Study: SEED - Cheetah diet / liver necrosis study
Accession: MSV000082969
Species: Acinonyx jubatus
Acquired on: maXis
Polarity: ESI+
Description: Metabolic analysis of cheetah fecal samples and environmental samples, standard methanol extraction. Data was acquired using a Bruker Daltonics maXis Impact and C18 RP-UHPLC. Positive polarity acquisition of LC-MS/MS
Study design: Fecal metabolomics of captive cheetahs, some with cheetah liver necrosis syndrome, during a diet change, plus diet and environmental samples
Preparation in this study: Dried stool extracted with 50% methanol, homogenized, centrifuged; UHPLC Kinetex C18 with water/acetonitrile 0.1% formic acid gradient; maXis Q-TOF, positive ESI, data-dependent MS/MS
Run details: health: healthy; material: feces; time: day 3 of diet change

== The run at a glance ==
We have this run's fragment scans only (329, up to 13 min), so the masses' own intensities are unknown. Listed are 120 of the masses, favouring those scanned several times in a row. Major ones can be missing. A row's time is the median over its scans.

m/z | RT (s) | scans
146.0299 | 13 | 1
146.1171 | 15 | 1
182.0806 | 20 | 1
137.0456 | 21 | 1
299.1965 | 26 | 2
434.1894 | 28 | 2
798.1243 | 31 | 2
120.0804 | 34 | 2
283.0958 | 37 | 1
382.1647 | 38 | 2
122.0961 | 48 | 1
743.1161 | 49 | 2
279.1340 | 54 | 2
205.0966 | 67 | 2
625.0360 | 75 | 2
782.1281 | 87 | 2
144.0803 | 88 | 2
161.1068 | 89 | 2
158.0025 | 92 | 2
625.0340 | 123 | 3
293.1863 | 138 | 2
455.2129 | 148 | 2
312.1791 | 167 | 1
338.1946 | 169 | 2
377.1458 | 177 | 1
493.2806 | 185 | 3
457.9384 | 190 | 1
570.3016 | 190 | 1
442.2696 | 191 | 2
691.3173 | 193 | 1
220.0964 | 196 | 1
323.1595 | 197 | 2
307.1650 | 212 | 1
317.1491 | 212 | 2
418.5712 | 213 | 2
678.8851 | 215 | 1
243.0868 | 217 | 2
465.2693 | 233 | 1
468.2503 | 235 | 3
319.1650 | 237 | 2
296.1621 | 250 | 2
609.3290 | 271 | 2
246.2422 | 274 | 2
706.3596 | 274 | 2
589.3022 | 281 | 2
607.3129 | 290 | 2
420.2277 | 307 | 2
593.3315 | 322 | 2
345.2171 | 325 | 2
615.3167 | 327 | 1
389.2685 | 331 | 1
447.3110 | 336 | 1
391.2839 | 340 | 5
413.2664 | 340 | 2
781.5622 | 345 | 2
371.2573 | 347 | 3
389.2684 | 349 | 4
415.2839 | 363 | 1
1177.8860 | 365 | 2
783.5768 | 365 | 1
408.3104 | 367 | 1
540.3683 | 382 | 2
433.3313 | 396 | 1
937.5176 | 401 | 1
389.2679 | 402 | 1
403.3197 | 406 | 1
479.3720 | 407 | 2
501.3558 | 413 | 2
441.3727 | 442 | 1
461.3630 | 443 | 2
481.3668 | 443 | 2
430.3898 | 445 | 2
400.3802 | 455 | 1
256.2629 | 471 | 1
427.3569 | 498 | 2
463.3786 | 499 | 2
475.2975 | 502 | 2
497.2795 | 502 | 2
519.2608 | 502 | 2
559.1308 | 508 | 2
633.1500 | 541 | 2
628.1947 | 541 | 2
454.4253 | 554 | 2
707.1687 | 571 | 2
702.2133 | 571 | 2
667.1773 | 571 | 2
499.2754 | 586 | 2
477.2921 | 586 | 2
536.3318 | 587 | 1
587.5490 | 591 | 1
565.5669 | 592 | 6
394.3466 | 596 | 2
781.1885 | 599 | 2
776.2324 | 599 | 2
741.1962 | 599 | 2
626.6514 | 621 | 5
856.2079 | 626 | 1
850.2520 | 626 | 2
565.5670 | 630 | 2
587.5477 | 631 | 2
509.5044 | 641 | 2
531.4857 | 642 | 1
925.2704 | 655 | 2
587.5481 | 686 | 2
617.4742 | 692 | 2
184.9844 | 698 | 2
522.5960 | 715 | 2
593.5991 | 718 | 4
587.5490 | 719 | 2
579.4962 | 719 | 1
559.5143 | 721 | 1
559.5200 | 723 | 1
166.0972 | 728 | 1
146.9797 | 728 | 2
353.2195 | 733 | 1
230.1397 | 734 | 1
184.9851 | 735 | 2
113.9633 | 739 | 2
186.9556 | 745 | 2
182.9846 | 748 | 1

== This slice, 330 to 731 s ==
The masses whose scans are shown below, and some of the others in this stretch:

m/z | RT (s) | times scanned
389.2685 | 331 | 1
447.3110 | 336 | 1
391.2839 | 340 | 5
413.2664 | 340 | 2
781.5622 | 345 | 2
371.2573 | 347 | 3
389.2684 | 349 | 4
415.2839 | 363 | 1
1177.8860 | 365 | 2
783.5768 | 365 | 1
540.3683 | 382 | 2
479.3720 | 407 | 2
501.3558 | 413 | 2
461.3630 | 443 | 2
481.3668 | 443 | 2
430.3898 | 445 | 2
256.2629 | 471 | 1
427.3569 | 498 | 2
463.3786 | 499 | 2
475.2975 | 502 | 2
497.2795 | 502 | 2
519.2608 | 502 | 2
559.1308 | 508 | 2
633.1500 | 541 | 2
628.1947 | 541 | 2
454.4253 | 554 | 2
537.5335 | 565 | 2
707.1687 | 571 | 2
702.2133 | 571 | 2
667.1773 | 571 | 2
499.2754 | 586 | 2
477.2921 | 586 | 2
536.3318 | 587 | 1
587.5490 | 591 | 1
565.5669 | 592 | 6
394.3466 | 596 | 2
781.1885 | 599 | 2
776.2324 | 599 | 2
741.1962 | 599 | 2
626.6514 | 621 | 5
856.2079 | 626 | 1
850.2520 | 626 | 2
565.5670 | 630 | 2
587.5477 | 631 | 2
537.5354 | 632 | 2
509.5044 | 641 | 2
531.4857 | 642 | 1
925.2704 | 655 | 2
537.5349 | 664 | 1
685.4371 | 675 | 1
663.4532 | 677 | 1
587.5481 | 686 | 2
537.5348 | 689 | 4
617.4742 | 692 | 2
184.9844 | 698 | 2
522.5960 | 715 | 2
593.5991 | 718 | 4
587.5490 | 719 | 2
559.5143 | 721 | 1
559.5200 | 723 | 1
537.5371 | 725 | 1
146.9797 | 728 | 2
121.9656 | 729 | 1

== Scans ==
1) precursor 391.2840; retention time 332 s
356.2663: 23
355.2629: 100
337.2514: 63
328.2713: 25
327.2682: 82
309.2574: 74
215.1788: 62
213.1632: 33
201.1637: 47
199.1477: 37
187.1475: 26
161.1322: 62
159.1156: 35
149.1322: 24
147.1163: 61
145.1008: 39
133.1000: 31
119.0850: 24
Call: [M+H]+ of 12-Ketolithocholic acid (C24H38O4); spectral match. CC(CCC(=O)O)C1CCC2C3CCC4CC(O)CCC4(C)C3CC(=O)C12C. Class: Lipids and lipid-like molecules > Steroids and steroid derivatives.
Fragment ions:
  355.2629: C24H35O2+ loss of 2 H2O
  337.2514: C24H33O+ loss of 3 H2O
  327.2682: C23H35O+ loss of CH2O2 + H2O
  309.2574: C23H33+
  215.1788: C16H23+
  213.1632: C16H21+
  201.1637: C15H21+
  199.1477: C15H19+
  187.1475: C14H19+
  161.1322: C12H17+
  159.1156: C12H15+
  149.1322: C11H17+
  147.1163: C11H15+
  145.1008: C11H13+
  133.1000: C10H13+
  119.0850: C9H11+

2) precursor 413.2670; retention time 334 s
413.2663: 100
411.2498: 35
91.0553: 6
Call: Comes out with scan 1, and the two masses fit one molecule, C24H38O4, as [M+H]+ there and [M+Na]+ here. The ion is then C24H38NaO4+.

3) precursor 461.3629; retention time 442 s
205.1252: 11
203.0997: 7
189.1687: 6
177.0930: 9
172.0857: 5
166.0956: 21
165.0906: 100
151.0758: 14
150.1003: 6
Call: [M+H]+ of C29H48O4; a weak lead is 13'-carboxy-alpha-tocopherol, Cc1c(C)c2c(c(C)c1O)CCC(C)(CCCC(C)CCCC(C)CCCC(C)C(=O)O)O2 or something close to it. (p = 0.51). Likely class: Prenol lipids. A better scan would help confirm this.
Fragment ions:
  165.0906: C10H13O2+
  151.0758: C9H11O2+

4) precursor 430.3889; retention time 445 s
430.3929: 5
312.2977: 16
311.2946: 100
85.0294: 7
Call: Best ion formula, uncertain: C25H52NO4+. (p = 0.87).
Fragment ions:
  430.3929: precursor
  311.2946: C20H39O2+
Ranked candidates for C25H52NO4 [M]+:
  45% bis(2-hydroxyethyl)-methyl-(2-octadecanoyloxyethyl)azanium, CCCCCCCCCCCCCCCCCC(=O)OCC[N+](C)(CCO)CCO
  55% none of these

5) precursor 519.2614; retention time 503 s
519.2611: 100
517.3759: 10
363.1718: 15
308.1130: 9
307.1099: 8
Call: Best ion formula, uncertain: C32H36N2NaO3+. This ion alone may not settle the call. (p = 0.84)

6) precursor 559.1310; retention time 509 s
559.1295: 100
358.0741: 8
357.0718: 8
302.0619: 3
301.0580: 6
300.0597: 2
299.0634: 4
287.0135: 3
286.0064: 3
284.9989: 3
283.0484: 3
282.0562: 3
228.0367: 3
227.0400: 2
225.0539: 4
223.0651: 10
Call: Likely siloxane background ion. A better scan would help confirm this. (p = 0.93)

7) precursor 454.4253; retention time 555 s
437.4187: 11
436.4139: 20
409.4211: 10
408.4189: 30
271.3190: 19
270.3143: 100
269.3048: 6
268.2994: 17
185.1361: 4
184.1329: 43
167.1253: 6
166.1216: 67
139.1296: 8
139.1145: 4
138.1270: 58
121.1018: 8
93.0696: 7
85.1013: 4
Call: [M+H]+ of C28H55NO3; a weak lead is 10-(octadecylamino)-10-oxodecanoic acid, CCCCCCCCCCCCCCCCCCNC(=O)CCCCCCCCC(=O)O or something close to it. (p = 0.69). Likely class: Fatty Acyls.
Fragment ions:
  436.4139: C28H54NO2+ loss of H2O
  408.4189: C27H54NO+ loss of CH2O2
  270.3143: C18H40N+
  268.2994: C18H38N+
  184.1329: C10H18NO2+
  166.1216: C10H16NO+
  138.1270: C9H16N+
  121.1018: C9H13+
  93.0696: C7H9+
  85.1013: C6H13+

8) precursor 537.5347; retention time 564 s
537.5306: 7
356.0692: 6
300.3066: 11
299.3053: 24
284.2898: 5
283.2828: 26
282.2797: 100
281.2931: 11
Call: [M+H]+ of C34H68N2O2; a weak lead is N-[2-(hexadecanoylamino)ethyl]hexadecanamide, CCCCCCCCCCCCCCCC(=O)NCCNC(=O)CCCCCCCCCCCCCCC or something close to it. (p = 0.68). Likely class: Fatty Acyls.
Fragment ions:
  537.5306: precursor
  299.3053: C18H39N2O+
  282.2797: C18H36NO+
  281.2931: C18H37N2+

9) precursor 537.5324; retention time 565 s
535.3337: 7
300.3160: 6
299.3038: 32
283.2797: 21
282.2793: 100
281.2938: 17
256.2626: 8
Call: [M+H]+ of C34H68N2O2; a weak lead is N-[2-(hexadecanoylamino)ethyl]hexadecanamide, CCCCCCCCCCCCCCCC(=O)NCCNC(=O)CCCCCCCCCCCCCCC or something close to it. (p = 0.67).
Fragment ions:
  299.3038: C18H39N2O+
  282.2793: C18H36NO+
  281.2938: C18H37N2+
  256.2626: C16H34NO+

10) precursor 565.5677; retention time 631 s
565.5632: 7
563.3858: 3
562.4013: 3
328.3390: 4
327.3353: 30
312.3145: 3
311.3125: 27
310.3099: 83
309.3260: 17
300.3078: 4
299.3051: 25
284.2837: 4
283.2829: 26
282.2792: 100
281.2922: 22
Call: [M+H]+ of C36H72N2O2; probably N-[2-(hexadecanoylamino)ethyl]octadecanamide, CCCCCCCCCCCCCCCCCC(=O)NCCNC(=O)CCCCCCCCCCCCCCC or a near isomer. (p = 0.73). Likely class: Fatty Acyls.
Fragment ions:
  565.5632: precursor
  327.3353: C20H43N2O+
  310.3099: C20H40NO+
  309.3260: C20H41N2+
  299.3051: C18H39N2O+
  282.2792: C18H36NO+

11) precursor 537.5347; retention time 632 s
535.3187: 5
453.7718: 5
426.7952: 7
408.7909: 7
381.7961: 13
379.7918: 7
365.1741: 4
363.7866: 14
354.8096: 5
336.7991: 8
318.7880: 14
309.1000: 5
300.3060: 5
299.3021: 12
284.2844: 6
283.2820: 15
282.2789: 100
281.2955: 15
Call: [M+H]+ of C34H68N2O2; a weak lead is N-[2-(hexadecanoylamino)ethyl]hexadecanamide, CCCCCCCCCCCCCCCC(=O)NCCNC(=O)CCCCCCCCCCCCCCC or something close to it. (p = 0.63).
Fragment ions:
  282.2789: C18H36NO+
  281.2955: C18H37N2+

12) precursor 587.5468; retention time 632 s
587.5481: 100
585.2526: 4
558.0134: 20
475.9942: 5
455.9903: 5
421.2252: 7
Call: Elutes with scan 10, and the two masses fit one molecule, C36H72N2O2, as [M+H]+ there and [M+Na]+ here. The ion is then C36H72N2NaO2+.

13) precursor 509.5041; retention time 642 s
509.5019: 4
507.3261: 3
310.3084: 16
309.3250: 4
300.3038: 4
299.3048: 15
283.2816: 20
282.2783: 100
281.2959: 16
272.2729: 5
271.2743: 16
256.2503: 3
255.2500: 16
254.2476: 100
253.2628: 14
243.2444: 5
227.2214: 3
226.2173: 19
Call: [M+H]+ of C32H64N2O2; a weak lead is N-[2-(tetradecanoylamino)ethyl]hexadecanamide, CCCCCCCCCCCCCCCC(=O)NCCNC(=O)CCCCCCCCCCCCC or something close to it. (p = 0.50). Likely class: Fatty Acyls.
Fragment ions:
  509.5019: precursor
  310.3084: C20H40NO+
  309.3250: C20H41N2+
  299.3048: C18H39N2O+
  282.2783: C18H36NO+
  281.2959: C18H37N2+
  271.2743: C16H35N2O+
  254.2476: C16H32NO+
  253.2628: C16H33N2+
  226.2173: C14H28NO+

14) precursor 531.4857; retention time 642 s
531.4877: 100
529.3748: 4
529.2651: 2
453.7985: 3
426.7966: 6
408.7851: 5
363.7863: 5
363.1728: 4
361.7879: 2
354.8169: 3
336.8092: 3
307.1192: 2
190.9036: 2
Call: Comes out with scan 13, and the two masses fit one molecule, C32H64N2O2, as [M+H]+ there and [M+Na]+ here. So this ion is probably C32H64N2NaO2+.

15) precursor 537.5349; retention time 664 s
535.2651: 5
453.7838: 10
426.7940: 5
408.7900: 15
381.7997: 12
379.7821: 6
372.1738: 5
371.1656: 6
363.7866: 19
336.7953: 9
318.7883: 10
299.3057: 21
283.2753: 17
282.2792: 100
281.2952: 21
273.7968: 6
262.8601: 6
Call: [M+H]+ of C34H68N2O2; a weak lead is N-[2-(hexadecanoylamino)ethyl]hexadecanamide, CCCCCCCCCCCCCCCC(=O)NCCNC(=O)CCCCCCCCCCCCCCC or something close to it. (p = 0.62). Likely class: Fatty Acyls.
Fragment ions:
  299.3057: C18H39N2O+
  283.2753: C17H35N2O+
  282.2792: C18H36NO+
  281.2952: C18H37N2+

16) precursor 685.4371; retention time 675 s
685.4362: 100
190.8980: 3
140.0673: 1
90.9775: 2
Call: Likely siloxane background ion. A better scan would help confirm this. (p = 0.90)

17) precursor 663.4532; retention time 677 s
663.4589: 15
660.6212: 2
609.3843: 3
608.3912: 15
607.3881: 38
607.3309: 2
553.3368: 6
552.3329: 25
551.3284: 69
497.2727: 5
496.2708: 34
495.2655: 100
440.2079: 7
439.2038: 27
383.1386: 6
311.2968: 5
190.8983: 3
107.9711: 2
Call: Putatively Tris(2,4-di-tert-butylphenyl)phosphate (C42H63O4P, [M+H]+): CC(C)(C)c1ccc(OP(=O)(Oc2ccc(C(C)(C)C)cc2C(C)(C)C)Oc2ccc(C(C)(C)C)cc2C(C)(C)C)c(C(C)(C)C)c1. Belongs to Organic acids and derivatives / Organic phosphoric acids and derivatives.
Fragment ions:
  663.4589: precursor
  607.3881: C38H56O4P+ loss of C4H8
  551.3284: C34H48O4P+
  495.2655: C30H40O4P+
  439.2038: C26H32O4P+
  383.1386: C22H24O4P+

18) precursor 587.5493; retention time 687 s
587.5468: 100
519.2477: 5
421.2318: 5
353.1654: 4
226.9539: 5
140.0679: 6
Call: Likely inorganic or metal-containing ion. A better scan would help confirm this. (p = 0.78)

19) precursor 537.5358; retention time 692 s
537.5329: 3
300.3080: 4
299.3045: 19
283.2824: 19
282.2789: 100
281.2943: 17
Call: [M+H]+ of C34H68N2O2; a weak lead is N-[2-(hexadecanoylamino)ethyl]hexadecanamide, CCCCCCCCCCCCCCCC(=O)NCCNC(=O)CCCCCCCCCCCCCCC or something close to it. (p = 0.68). Likely class: Fatty Acyls.
Fragment ions:
  537.5329: precursor
  299.3045: C18H39N2O+
  282.2789: C18H36NO+
  281.2943: C18H37N2+

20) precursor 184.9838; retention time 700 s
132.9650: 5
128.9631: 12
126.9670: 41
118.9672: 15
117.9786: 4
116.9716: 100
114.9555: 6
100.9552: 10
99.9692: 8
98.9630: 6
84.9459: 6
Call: Likely inorganic or metal-containing ion. (p = 0.80)

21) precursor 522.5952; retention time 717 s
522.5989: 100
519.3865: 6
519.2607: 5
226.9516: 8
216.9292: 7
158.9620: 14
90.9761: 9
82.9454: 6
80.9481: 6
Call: Best ion formula, uncertain: C36H76N+.

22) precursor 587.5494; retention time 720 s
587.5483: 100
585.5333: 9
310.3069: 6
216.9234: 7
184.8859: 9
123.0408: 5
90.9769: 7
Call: Likely inorganic or metal-containing ion. (p = 0.80)

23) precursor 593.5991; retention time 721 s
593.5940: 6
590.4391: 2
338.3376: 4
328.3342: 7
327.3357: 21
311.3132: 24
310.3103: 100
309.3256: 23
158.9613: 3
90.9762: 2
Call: [M+H]+ of C38H76N2O2; probably CCCCCCCCCCCCCCCCCC(=O)NCCNC(=O)CCCCCCCCCCCCCCCCC or a near isomer. (p = 0.75).
Fragment ions:
  593.5940: precursor
  327.3357: C20H43N2O+
  310.3103: C20H40NO+
  309.3256: C20H41N2+

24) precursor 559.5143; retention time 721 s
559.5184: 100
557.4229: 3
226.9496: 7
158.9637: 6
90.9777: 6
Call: Likely inorganic or metal-containing ion. A better scan would help confirm this. (p = 0.75)

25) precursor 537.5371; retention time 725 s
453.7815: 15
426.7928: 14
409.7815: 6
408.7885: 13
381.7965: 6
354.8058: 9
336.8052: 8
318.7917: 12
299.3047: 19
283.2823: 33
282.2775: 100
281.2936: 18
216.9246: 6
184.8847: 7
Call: [M+H]+ of C34H68N2O2; a weak lead is N-[2-(hexadecanoylamino)ethyl]hexadecanamide, CCCCCCCCCCCCCCCC(=O)NCCNC(=O)CCCCCCCCCCCCCCC or something close to it. (p = 0.65). Likely class: Fatty Acyls.
Fragment ions:
  299.3047: C18H39N2O+
  282.2775: C18H36NO+
  281.2936: C18H37N2+

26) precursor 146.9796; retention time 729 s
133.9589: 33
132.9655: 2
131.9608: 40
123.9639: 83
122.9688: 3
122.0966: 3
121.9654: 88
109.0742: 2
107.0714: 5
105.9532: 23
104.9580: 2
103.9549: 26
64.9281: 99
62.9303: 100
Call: Likely inorganic or metal-containing ion. (p = 0.80)

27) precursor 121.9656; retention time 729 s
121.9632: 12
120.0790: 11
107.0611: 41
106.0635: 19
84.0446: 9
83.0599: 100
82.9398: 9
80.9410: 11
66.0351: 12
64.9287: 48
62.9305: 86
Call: Likely inorganic or metal-containing ion. (p = 0.80)

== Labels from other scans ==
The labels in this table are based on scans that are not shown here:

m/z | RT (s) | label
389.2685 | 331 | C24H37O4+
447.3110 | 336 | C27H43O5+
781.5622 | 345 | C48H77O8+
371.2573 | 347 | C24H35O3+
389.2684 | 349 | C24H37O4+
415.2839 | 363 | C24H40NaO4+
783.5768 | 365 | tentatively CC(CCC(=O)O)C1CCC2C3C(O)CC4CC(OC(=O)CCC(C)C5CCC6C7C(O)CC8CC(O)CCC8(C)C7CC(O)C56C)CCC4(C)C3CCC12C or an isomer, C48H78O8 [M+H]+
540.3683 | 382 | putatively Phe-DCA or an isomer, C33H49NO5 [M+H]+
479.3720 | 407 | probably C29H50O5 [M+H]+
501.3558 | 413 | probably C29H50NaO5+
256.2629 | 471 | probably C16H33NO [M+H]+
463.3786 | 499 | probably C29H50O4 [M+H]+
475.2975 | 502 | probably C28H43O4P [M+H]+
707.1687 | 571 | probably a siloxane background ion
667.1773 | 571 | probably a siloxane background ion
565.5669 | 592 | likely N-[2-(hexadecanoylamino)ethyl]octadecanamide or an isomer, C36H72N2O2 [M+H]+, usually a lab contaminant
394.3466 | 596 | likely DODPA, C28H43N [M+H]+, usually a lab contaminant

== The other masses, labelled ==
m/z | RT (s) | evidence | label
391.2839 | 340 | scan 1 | putatively 12-Ketolithocholic acid, C24H38O4 [M+H]+
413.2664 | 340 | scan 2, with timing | probably [M+Na]+ of the molecule that gives 391.2839 (putatively 12-Ketolithocholic acid)
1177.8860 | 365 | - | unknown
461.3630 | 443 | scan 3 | tentatively 13'-carboxy-alpha-tocopherol or an isomer, C29H48O4 [M+H]+
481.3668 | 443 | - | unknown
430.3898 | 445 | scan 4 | tentatively C25H52NO4+
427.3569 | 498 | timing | probably [M+H-2H2O]+ of the molecule that gives 463.3786 (C29H50O4)
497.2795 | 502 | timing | probably [M+Na]+ of the molecule that gives 475.2975 (C28H43O4P)
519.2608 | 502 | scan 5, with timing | tentatively C32H36N2NaO3+, though it may just be [M+2Na-H]+ of the molecule that gives 475.2975 (C28H43O4P)
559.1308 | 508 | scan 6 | probably a siloxane background ion
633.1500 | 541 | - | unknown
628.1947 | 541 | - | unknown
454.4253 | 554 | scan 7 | tentatively 10-(octadecylamino)-10-oxodecanoic acid or an isomer, C28H55NO3 [M+H]+, usually a lab contaminant
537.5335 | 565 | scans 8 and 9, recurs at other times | tentatively N-[2-(hexadecanoylamino)ethyl]hexadecanamide or an isomer, C34H68N2O2 [M+H]+, usually a lab contaminant (perhaps background, or a peak's tail)
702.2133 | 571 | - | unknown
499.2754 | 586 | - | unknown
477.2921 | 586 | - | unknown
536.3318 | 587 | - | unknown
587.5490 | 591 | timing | probably [M+Na]+ of the molecule that gives 565.5669 (likely N-[2-(hexadecanoylamino)ethyl]octadecanamide or an isomer), usually a lab contaminant
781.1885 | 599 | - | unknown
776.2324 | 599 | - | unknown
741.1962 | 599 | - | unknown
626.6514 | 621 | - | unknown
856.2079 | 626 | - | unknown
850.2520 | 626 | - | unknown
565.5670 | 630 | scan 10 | likely N-[2-(hexadecanoylamino)ethyl]octadecanamide or an isomer, C36H72N2O2 [M+H]+, usually a lab contaminant
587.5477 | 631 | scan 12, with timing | probably [M+Na]+ of the molecule that gives 565.5670 (likely N-[2-(hexadecanoylamino)ethyl]octadecanamide or an isomer), usually a lab contaminant
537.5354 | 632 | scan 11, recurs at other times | tentatively N-[2-(hexadecanoylamino)ethyl]hexadecanamide or an isomer, C34H68N2O2 [M+H]+, usually a lab contaminant (perhaps background, or a peak's tail)
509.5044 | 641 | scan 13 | tentatively N-[2-(tetradecanoylamino)ethyl]hexadecanamide or an isomer, C32H64N2O2 [M+H]+, usually a lab contaminant
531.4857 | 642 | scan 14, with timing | probably [M+Na]+ of the molecule that gives 509.5044 (C32H64N2O2), usually a lab contaminant
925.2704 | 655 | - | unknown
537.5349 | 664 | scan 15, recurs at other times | tentatively N-[2-(hexadecanoylamino)ethyl]hexadecanamide or an isomer, C34H68N2O2 [M+H]+, usually a lab contaminant (perhaps background, or a peak's tail)
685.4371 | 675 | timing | probably [M+Na]+ of the molecule that gives 663.4532 (putatively Tris(2,4-di-tert-butylphenyl)phosphate), usually a lab contaminant
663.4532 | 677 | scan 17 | putatively Tris(2,4-di-tert-butylphenyl)phosphate, C42H63O4P [M+H]+, usually a lab contaminant
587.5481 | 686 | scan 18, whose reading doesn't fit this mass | unknown
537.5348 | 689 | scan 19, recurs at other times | tentatively N-[2-(hexadecanoylamino)ethyl]hexadecanamide or an isomer, C34H68N2O2 [M+H]+, usually a lab contaminant (perhaps background, or a peak's tail)
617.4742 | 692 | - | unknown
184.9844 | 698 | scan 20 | probably an inorganic or metal-containing ion
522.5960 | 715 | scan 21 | tentatively C36H76N+
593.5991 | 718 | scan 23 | likely CCCCCCCCCCCCCCCCCC(=O)NCCNC(=O)CCCCCCCCCCCCCCCCC or an isomer, C38H76N2O2 [M+H]+, usually a lab contaminant
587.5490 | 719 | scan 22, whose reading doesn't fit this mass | unknown
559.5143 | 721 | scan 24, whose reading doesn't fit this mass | unknown
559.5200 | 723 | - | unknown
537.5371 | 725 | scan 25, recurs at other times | tentatively N-[2-(hexadecanoylamino)ethyl]hexadecanamide or an isomer, C34H68N2O2 [M+H]+, usually a lab contaminant (perhaps background, or a peak's tail)
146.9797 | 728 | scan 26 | probably an inorganic or metal-containing ion
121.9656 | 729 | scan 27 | probably an inorganic or metal-containing ion

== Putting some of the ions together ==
- At 340 s, 2 masses probably come from one molecule, putatively 12-Ketolithocholic acid (C24H38O4): 391.2839 [M+H]+ and 413.2664 [M+Na]+.
- At 499 s, 2 masses probably come from one molecule, C29H50O4: 463.3786 [M+H]+ and 427.3569 [M+H-2H2O]+.
- At 502 s, 2 masses probably come from one molecule, C28H43O4P: 475.2975 [M+H]+ and 497.2795 [M+Na]+.
- At 592 s, 2 masses probably come from one molecule, likely N-[2-(hexadecanoylamino)ethyl]octadecanamide or an isomer (C36H72N2O2), usually a lab contaminant: 565.5669 [M+H]+ and 587.5490 [M+Na]+.
- At 630 s, 2 masses probably come from one molecule, likely N-[2-(hexadecanoylamino)ethyl]octadecanamide or an isomer (C36H72N2O2), usually a lab contaminant: 565.5670 [M+H]+ and 587.5477 [M+Na]+.
- At 641 s, 2 masses probably come from one molecule, tentatively N-[2-(tetradecanoylamino)ethyl]hexadecanamide or an isomer (C32H64N2O2), usually a lab contaminant: 509.5044 [M+H]+ and 531.4857 [M+Na]+.
- At 677 s, 2 masses probably come from one molecule, putatively Tris(2,4-di-tert-butylphenyl)phosphate (C42H63O4P), usually a lab contaminant: 663.4532 [M+H]+ and 685.4371 [M+Na]+.